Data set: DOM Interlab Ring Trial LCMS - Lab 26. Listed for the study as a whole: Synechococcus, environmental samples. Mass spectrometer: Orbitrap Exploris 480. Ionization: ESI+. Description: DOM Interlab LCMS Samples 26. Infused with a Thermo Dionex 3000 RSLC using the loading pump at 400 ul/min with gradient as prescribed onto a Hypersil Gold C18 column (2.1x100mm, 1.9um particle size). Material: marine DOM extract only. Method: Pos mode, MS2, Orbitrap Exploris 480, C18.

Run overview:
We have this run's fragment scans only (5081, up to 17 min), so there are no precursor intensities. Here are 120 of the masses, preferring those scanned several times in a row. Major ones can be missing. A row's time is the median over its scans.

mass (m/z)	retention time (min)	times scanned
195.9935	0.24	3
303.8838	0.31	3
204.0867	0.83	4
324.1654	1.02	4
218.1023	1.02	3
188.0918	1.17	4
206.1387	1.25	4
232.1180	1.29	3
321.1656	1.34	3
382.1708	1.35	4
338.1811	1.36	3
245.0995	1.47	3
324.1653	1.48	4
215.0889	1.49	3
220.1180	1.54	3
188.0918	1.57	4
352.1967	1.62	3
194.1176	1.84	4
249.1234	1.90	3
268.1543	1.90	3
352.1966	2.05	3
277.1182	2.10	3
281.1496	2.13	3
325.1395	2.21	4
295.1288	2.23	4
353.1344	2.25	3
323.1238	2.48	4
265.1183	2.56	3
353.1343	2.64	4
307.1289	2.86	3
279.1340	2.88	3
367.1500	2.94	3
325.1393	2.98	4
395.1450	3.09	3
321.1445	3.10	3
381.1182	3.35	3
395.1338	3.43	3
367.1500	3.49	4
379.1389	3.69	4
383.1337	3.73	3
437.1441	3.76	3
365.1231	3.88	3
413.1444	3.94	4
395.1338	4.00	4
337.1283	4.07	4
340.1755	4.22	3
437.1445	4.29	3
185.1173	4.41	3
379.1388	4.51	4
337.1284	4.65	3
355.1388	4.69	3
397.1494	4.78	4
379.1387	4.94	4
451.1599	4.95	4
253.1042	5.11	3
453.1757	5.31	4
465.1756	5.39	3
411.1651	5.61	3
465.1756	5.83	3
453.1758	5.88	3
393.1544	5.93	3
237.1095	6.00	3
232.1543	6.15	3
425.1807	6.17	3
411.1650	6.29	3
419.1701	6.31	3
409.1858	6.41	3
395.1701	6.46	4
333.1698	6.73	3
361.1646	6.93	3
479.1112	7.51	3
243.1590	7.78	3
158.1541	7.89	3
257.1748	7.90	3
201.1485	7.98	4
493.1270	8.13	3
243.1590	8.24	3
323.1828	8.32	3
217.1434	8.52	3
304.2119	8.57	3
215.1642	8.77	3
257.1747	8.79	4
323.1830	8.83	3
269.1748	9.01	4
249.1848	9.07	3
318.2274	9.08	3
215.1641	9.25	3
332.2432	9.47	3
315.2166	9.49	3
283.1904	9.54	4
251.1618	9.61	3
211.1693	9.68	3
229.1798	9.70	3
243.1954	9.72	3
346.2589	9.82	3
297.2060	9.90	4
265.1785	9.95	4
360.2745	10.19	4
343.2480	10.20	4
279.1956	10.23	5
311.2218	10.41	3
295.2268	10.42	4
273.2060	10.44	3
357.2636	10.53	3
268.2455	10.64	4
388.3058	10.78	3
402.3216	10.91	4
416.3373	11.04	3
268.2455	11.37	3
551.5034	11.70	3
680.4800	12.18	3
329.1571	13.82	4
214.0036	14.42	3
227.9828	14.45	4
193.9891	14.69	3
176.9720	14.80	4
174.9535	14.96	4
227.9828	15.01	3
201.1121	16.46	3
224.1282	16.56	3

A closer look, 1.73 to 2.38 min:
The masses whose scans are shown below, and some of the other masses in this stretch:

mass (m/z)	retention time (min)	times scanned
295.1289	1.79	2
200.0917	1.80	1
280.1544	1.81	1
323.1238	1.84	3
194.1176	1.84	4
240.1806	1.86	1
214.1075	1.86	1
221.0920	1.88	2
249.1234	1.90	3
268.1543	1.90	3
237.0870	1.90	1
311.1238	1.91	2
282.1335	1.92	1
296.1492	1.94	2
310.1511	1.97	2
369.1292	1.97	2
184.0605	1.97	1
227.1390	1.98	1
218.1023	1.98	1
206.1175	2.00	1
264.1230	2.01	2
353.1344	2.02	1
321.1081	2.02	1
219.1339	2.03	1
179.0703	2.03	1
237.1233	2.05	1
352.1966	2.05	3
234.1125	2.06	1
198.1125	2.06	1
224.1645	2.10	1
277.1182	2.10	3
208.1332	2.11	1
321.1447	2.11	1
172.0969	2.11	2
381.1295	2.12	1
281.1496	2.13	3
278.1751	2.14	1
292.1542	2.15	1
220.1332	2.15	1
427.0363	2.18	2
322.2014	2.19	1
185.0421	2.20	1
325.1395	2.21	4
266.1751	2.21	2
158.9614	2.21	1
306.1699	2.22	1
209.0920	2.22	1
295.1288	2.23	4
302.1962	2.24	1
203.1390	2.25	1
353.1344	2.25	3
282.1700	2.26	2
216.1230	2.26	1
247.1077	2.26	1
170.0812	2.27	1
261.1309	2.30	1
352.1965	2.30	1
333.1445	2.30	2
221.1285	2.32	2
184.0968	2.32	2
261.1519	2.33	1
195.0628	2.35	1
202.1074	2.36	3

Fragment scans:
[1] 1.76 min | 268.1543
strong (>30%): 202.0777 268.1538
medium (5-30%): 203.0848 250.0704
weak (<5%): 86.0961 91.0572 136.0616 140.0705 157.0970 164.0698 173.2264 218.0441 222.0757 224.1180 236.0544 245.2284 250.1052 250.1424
Ion formula probably C14H22NO4+. This ion alone may not settle the call.

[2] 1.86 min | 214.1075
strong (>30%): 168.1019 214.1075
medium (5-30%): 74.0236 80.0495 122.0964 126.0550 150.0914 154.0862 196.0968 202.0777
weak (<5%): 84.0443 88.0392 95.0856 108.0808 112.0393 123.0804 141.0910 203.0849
[M+H]+, C10H15NO4, C=C(C)C1CNC(C(=O)O)C1CC(=O)O, kainic acid [level 2].
Peak assignments: 74.0236 C2H4NO2+ loss of C8H12O2; 80.0495 C5H6N+ loss of C5H10O4; 84.0443 C4H6NO+ loss of C6H10O3; 88.0392 C3H6NO2+ loss of C7H10O2; 95.0856 C7H11+ loss of C3H5NO4; 108.0808 C7H10N+ loss of C3H6O4; 112.0393 C5H6NO2+ loss of C5H10O2; 122.0964 C8H12N+ loss of C2H4O4; 126.0550 C6H8NO2+ loss of C4H8O2; 141.0910 C8H13O2+ loss of C2H3NO2; 150.0914 C9H12NO+ loss of CH2O2 + H2O; 154.0862 C8H12NO2+ (piece *C1C(C(=C)C)CNC1C(=O)O); 168.1019 C9H14NO2+ loss of CH2O2; 196.0968 C10H14NO3+ loss of H2O; 214.1075 C10H16NO4+ precursor

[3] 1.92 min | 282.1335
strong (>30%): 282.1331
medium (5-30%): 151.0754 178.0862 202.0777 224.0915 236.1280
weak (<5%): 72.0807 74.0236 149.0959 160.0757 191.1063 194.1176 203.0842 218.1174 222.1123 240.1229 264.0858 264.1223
Ion C14H20NO5+, likely [M+H]+ of C14H19NO5; structure open.
Peak assignments: 72.0807 C4H10N+; 74.0236 C2H4NO2+; 149.0959 C10H13O+ loss of C4H7NO4; 151.0754 C9H11O2+ loss of C5H9NO3; 160.0757 C10H10NO+ loss of C4H10O4; 178.0862 C10H12NO2+ loss of C4H8O3; 191.1063 C12H15O2+ loss of C2H5NO3; 194.1176 C11H16NO2+ loss of C3H4O3; 218.1174 C13H16NO2+ loss of CH2O2 + H2O; 222.1123 C12H16NO3+ loss of C2H4O2; 224.0915 C11H14NO4+ loss of C3H6O; 236.1280 C13H18NO3+ loss of CH2O2; 240.1229 C12H18NO4+ loss of C2H2O; 264.1223 C14H18NO4+ loss of H2O; 282.1331 C14H20NO5+ precursor

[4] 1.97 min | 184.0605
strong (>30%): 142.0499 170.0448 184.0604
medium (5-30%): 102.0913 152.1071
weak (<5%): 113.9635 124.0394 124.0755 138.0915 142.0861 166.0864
Ion C8H10NO4+, likely [M+H]+ of C8H9NO4; structure open.
Peak assignments: 142.0499 C6H8NO3+ loss of C2H2O; 170.0448 C7H8NO4+ loss of CH2; 184.0604 C8H10NO4+ precursor
Chance of each structure for C8H9NO4 [M+H]+: methyl 5-(dihydroxymethyl)pyridine-2-carboxylate, COC(=O)c1ccc(C(O)O)cn1 0.16; not listed 0.84

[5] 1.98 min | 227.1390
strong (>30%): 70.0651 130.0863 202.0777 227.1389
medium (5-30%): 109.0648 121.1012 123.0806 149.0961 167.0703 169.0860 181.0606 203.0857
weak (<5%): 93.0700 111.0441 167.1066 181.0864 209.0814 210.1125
Ion C11H19N2O3+, likely [M+H]+ of C11H18N2O3; structure open.
Peak assignments: 70.0651 C4H8N+ loss of C7H11NO3; 93.0700 C7H9+ loss of C4H10N2O3; 109.0648 C7H9O+ loss of C4H10N2O2; 111.0441 C6H7O2+ loss of C5H12N2O; 121.1012 C9H13+ loss of C2H6N2O3; 130.0863 C6H12NO2+ loss of C5H7NO; 149.0961 C10H13O+ loss of CH6N2O2; 167.0703 C9H11O3+ loss of C2H8N2; 167.1066 C10H15O2+ loss of CH4N2O; 169.0860 C9H13O3+ loss of C2H6N2; 181.0864 C10H13O3+ loss of CH6N2; 210.1125 C11H16NO3+ loss of NH3; 227.1389 C11H19N2O3+ precursor

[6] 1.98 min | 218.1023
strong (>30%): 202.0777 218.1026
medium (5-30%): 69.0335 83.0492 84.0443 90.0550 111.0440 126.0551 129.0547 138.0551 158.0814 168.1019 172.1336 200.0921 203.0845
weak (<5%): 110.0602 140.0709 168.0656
Ion formula C9H16NO5+; adduct and structure open.

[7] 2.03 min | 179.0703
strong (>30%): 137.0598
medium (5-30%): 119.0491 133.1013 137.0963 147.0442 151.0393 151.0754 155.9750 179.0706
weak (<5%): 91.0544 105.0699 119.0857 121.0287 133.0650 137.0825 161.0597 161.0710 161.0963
Ion formula C10H11O3+; adduct and structure open.
Peak assignments: 105.0699 C8H9+ loss of C2H2O3; 119.0491 C8H7O+ loss of C2H4O2; 133.0650 C9H9O+ loss of CH2O2; 137.0598 C8H9O2+ loss of C2H2O; 147.0442 C9H7O2+ loss of CH4O; 151.0393 C8H7O3+ loss of C2H4; 151.0754 C9H11O2+ loss of CO; 179.0706 C10H11O3+ precursor
Chance of each structure for C10H12O4 [M+H-H2O]+: 4Hydroxy3MEthoxyPhenylPropionic acid, COc1cc(CCC(=O)O)ccc1O 0.28; COc1ccc(CCC(=O)O)cc1O 0.08; not listed 0.64

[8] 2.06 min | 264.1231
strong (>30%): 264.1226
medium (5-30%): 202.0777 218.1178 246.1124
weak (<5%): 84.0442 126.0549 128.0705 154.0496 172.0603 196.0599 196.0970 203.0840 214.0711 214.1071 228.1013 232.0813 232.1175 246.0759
Ion formula C14H18NO4+; adduct and structure open.
Peak assignments: 84.0442 C4H6NO+ loss of C10H12O3; 126.0549 C6H8NO2+ loss of C8H10O2; 128.0705 C6H10NO2+ loss of C8H8O2; 154.0496 C7H8NO3+ loss of C7H10O; 172.0603 C7H10NO4+ loss of C7H8; 196.0599 C9H10NO4+ loss of C5H8; 196.0970 C10H14NO3+ loss of C4H4O; 214.1071 C10H16NO4+ loss of C4H2; 218.1178 C13H16NO2+ loss of CH2O2; 228.1013 C14H14NO2+ loss of 2 H2O; 246.1124 C14H16NO3+ loss of H2O; 264.1226 C14H18NO4+ precursor

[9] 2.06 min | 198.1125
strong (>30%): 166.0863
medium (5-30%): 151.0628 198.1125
Ion C10H16NO3+, likely [M+H]+ of C10H15NO3; structure open.
Peak assignments: 166.0863 C9H12NO2+ loss of CH4O; 198.1125 C10H16NO3+ precursor

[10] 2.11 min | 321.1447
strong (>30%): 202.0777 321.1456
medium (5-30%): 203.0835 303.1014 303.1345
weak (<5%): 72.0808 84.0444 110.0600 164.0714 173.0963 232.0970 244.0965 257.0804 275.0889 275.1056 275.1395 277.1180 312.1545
Losses from the precursor: H2O to 303.1345. Ranked ion formulas (unconfirmed): C16H21N2O5+ 0.65. Top candidate: [M+H]+ of C16H20N2O5. Under C16H21N2O5+: fragment formulas: 303.1345 C16H19N2O4+, 277.1180 C14H17N2O4+, 275.1395 C15H19N2O3+, 232.0970 C13H14NO3+, 173.0963 C12H13O+, 110.0600 C6H8NO+, 84.0444 C4H6NO+.

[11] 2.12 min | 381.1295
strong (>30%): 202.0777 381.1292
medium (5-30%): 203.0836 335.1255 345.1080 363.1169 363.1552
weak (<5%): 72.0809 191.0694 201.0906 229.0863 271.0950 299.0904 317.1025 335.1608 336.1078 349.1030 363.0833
Ranked ion formulas (unconfirmed): C18H25N2O3S2+ 0.11.

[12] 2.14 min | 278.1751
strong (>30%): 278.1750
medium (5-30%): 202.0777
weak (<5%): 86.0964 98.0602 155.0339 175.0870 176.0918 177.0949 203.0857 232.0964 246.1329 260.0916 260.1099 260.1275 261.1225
Ion formula probably C16H24NO3+. This spectrum alone may not be enough to confirm it.

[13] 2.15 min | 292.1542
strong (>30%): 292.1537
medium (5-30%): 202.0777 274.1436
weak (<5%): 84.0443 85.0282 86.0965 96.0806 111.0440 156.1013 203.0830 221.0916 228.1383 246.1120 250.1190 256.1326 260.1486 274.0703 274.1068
Ion C16H22NO4+, likely [M+H]+ of C16H21NO4; structure open.
Peak assignments: 85.0282 C4H5O2+; 86.0965 C5H12N+; 96.0806 C6H10N+ loss of C10H12O4; 228.1383 C15H18NO+ loss of CH2O2 + H2O; 246.1120 C14H16NO3+ loss of C2H6O; 256.1326 C16H18NO2+ loss of 2 H2O; 274.1436 C16H20NO3+ loss of H2O; 292.1537 C16H22NO4+ precursor
Chance of each structure for C16H21NO4 [M+H]+: O=C1CC2CC3C(=O)C4(O)N5CCCC13C4(C2)C(O)CC5 0.08; O=C1C=C2C(O)(CCCN3CCC4=CCC(O)CC423)CO1 0.05; not listed 0.87

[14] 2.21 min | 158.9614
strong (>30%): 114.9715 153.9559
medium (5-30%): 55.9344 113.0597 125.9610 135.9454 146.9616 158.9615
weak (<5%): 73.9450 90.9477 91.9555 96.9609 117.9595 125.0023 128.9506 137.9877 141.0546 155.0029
Likely salt cluster ion.

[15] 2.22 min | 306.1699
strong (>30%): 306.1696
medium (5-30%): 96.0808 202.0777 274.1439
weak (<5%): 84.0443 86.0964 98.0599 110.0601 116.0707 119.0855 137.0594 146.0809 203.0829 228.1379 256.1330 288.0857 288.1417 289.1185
Ion C17H24NO4+, likely [M+H]+ of C17H23NO4; structure open.
Peak assignments: 96.0808 C6H10N+; 228.1379 C15H18NO+ loss of C2H6O3; 256.1330 C16H18NO2+; 274.1439 C16H20NO3+ loss of CH4O; 306.1696 C17H24NO4+ precursor

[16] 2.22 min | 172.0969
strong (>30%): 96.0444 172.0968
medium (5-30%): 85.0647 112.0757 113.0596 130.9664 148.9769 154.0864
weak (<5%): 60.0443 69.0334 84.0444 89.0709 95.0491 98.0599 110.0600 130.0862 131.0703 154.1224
Ion formula C8H14NO3+; adduct and structure open.
Peak assignments: 60.0443 C2H6NO+ loss of C6H8O2; 69.0334 C4H5O+ loss of C4H9NO2; 84.0444 C4H6NO+ loss of C4H8O2; 85.0647 C5H9O+ loss of C3H5NO2; 95.0491 C6H7O+ loss of C2H7NO2; 96.0444 C5H6NO+ loss of C3H8O2; 98.0599 C5H8NO+ loss of C3H6O2; 110.0600 C6H8NO+ loss of C2H6O2; 112.0757 C6H10NO+ loss of C2H4O2; 113.0596 C6H9O2+ loss of C2H5NO; 130.0862 C6H12NO2+ loss of C2H2O; 131.0703 C6H11O3+ loss of C2H3N; 154.0864 C8H12NO2+ loss of H2O; 172.0968 C8H14NO3+ precursor

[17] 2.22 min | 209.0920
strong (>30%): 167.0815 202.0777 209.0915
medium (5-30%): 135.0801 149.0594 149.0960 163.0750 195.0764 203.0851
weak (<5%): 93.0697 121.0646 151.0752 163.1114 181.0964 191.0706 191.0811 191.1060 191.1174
Ion formula probably C10H13N2O3+.

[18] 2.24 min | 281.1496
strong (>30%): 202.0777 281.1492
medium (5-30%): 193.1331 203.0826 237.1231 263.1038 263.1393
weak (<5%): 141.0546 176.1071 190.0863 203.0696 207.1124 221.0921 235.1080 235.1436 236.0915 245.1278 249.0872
Ion formula probably C14H21N2O4+. This ion alone may not settle the call.

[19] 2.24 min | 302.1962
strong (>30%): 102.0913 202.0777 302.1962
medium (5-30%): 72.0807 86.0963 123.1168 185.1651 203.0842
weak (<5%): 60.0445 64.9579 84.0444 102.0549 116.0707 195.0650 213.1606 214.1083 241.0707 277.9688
Ion formula C15H28NO5+; adduct and structure open. A better scan would help confirm this.

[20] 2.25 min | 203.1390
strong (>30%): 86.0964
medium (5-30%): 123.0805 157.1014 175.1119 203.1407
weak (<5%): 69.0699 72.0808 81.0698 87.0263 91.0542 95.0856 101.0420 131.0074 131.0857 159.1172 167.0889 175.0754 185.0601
Ion C9H19N2O3+, likely [M+H]+ of C9H18N2O3; structure open.
Peak assignments: 72.0808 C4H10N+ loss of C5H9NO3; 86.0964 C5H12N+ loss of C4H7NO3; 203.1407 C9H19N2O3+ precursor
Chance of each structure for C9H18N2O3 [M+H]+: Leu-ala, CC(C)CC(N)C(=O)NC(C)C(=O)O 0.21; H-ile-ala-oh, CCC(C)C(N)C(=O)NC(C)C(=O)O 0.05; 2-(3-aminopropanoylamino)-3-methylpentanoic acid, CCC(C)C(NC(=O)CCN)C(=O)O 0.04; not listed 0.70

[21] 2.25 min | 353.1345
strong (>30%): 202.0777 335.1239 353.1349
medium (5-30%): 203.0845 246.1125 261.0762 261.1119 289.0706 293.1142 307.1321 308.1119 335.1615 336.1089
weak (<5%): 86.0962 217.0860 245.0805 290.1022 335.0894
Ion formula probably C16H21N2O7+. This spectrum alone may not be enough to confirm it.

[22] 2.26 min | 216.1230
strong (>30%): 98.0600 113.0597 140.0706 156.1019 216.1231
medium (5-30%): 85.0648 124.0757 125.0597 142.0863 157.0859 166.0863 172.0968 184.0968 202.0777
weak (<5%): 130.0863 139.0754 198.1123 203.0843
Ion formula C10H18NO4+; adduct and structure open.
Peak assignments: 85.0648 C5H9O+ loss of C5H9NO3; 98.0600 C5H8NO+ loss of C5H10O3; 113.0597 C6H9O2+ loss of C4H9NO2; 124.0757 C7H10NO+ loss of C3H8O3; 125.0597 C7H9O2+ loss of C3H9NO2; 130.0863 C6H12NO2+ loss of C4H6O2; 139.0754 C8H11O2+ loss of C2H7NO2; 140.0706 C7H10NO2+ loss of C3H8O2; 142.0863 C7H12NO2+ loss of C3H6O2; 156.1019 C8H14NO2+ loss of C2H4O2; 157.0859 C8H13O3+ loss of C2H5NO; 166.0863 C9H12NO2+; 172.0968 C8H14NO3+ loss of C2H4O; 184.0968 C9H14NO3+ loss of CH4O; 198.1123 C10H16NO3+ loss of H2O; 216.1231 C10H18NO4+ precursor

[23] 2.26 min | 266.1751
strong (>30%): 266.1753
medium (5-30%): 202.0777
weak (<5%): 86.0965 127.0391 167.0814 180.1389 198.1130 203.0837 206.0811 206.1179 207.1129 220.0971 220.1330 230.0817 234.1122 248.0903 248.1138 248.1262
Ion formula probably C15H24NO3+. This spectrum alone may not be enough to confirm it.

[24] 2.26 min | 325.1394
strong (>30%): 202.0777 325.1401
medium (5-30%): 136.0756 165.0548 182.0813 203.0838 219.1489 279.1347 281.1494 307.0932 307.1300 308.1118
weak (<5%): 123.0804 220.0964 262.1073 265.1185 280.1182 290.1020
Ion formula C15H21N2O6+; adduct and structure open. A better scan would help confirm this.

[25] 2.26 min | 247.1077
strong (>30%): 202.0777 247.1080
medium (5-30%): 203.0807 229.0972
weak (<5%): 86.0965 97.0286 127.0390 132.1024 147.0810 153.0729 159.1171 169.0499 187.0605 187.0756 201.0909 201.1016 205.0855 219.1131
Ion formula probably C13H15N2O3+.

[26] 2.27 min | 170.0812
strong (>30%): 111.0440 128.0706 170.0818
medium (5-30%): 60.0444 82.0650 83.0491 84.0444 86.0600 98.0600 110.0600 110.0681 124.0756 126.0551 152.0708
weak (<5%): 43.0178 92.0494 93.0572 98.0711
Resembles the [M+H]+ spectrum of 2-Acetamidophenol (CC(=O)Nc1ccccc1O, m/z 152.0706); the precursor differs by +H2O. Ion formula C8H12NO3+. The formula is firmer than the structure.
Peak assignments: 82.0650 C5H8N+ loss of C3H4O3; 83.0491 C5H7O+ loss of C3H5NO2; 92.0494 C6H6N+ loss of C2H6O3; 98.0600 C5H8NO+ loss of C3H4O2; 110.0600 C6H8NO+ loss of C2H4O2; 111.0440 C6H7O2+ loss of C2H5NO; 128.0706 C6H10NO2+ loss of C2H2O; 152.0708 C8H10NO2+ loss of H2O; 170.0818 C8H12NO3+ precursor

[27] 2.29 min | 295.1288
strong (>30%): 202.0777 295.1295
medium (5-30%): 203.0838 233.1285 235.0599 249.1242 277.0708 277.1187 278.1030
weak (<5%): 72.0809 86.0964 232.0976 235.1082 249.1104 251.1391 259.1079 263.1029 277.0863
Ion formula probably C14H19N2O5+. This spectrum alone may not be enough to confirm it.

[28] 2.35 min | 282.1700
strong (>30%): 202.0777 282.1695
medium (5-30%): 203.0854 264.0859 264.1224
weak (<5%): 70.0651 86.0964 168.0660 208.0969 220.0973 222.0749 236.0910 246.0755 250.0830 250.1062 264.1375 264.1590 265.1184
Ion formula probably C15H24NO4+. This spectrum alone may not be enough to confirm it.

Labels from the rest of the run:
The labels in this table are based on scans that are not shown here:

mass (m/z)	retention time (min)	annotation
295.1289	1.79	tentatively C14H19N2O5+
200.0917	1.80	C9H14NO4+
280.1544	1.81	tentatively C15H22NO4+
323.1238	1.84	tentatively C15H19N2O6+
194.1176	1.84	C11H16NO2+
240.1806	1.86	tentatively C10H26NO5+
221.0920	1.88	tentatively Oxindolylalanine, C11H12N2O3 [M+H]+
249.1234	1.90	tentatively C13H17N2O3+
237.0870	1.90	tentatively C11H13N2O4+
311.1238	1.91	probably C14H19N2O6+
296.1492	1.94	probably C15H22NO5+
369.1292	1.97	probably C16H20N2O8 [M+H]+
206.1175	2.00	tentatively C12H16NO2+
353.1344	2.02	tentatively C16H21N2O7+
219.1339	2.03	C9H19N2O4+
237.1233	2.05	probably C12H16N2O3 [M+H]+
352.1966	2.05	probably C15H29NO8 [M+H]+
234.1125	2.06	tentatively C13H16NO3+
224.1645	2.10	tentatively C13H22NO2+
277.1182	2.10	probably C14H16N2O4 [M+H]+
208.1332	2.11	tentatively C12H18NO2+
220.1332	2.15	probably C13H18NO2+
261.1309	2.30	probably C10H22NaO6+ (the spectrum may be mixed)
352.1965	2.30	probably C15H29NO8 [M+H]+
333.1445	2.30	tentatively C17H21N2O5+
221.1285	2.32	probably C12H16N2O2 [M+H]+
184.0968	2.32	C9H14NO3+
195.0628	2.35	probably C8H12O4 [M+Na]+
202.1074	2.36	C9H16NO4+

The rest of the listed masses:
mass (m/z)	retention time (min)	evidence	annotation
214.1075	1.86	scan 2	putatively kainic acid, C10H15NO4 [M+H]+
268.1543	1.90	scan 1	tentatively C14H22NO4+
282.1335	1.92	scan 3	probably C14H19NO5 [M+H]+
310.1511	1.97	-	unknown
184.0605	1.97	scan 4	probably C8H9NO4 [M+H]+
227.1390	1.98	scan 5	probably C11H18N2O3 [M+H]+
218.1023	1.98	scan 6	probably C9H16NO5+
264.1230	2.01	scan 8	C14H18NO4+
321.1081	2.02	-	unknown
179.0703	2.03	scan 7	C10H11O3+
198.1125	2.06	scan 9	probably C10H15NO3 [M+H]+
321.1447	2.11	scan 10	unknown
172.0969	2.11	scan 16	C8H14NO3+
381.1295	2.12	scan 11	unknown
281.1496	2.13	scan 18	tentatively C14H21N2O4+
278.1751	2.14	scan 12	tentatively C16H24NO3+
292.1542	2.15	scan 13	probably C16H21NO4 [M+H]+
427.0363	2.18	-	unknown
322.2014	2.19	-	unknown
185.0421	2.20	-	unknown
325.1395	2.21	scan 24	probably C15H21N2O6+
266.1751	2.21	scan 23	tentatively C15H24NO3+
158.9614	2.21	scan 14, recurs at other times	probably a salt cluster ion (perhaps background, or a peak's tail)
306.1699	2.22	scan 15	probably C17H23NO4 [M+H]+
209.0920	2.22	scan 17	tentatively C10H13N2O3+
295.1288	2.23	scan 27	tentatively C14H19N2O5+
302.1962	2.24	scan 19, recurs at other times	probably C15H28NO5+ (perhaps background, or a peak's tail)
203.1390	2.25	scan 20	probably C9H18N2O3 [M+H]+
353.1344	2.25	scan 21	tentatively C16H21N2O7+
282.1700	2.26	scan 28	tentatively C15H24NO4+
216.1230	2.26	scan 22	C10H18NO4+
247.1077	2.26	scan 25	tentatively C13H15N2O3+
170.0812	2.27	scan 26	C8H12NO3+
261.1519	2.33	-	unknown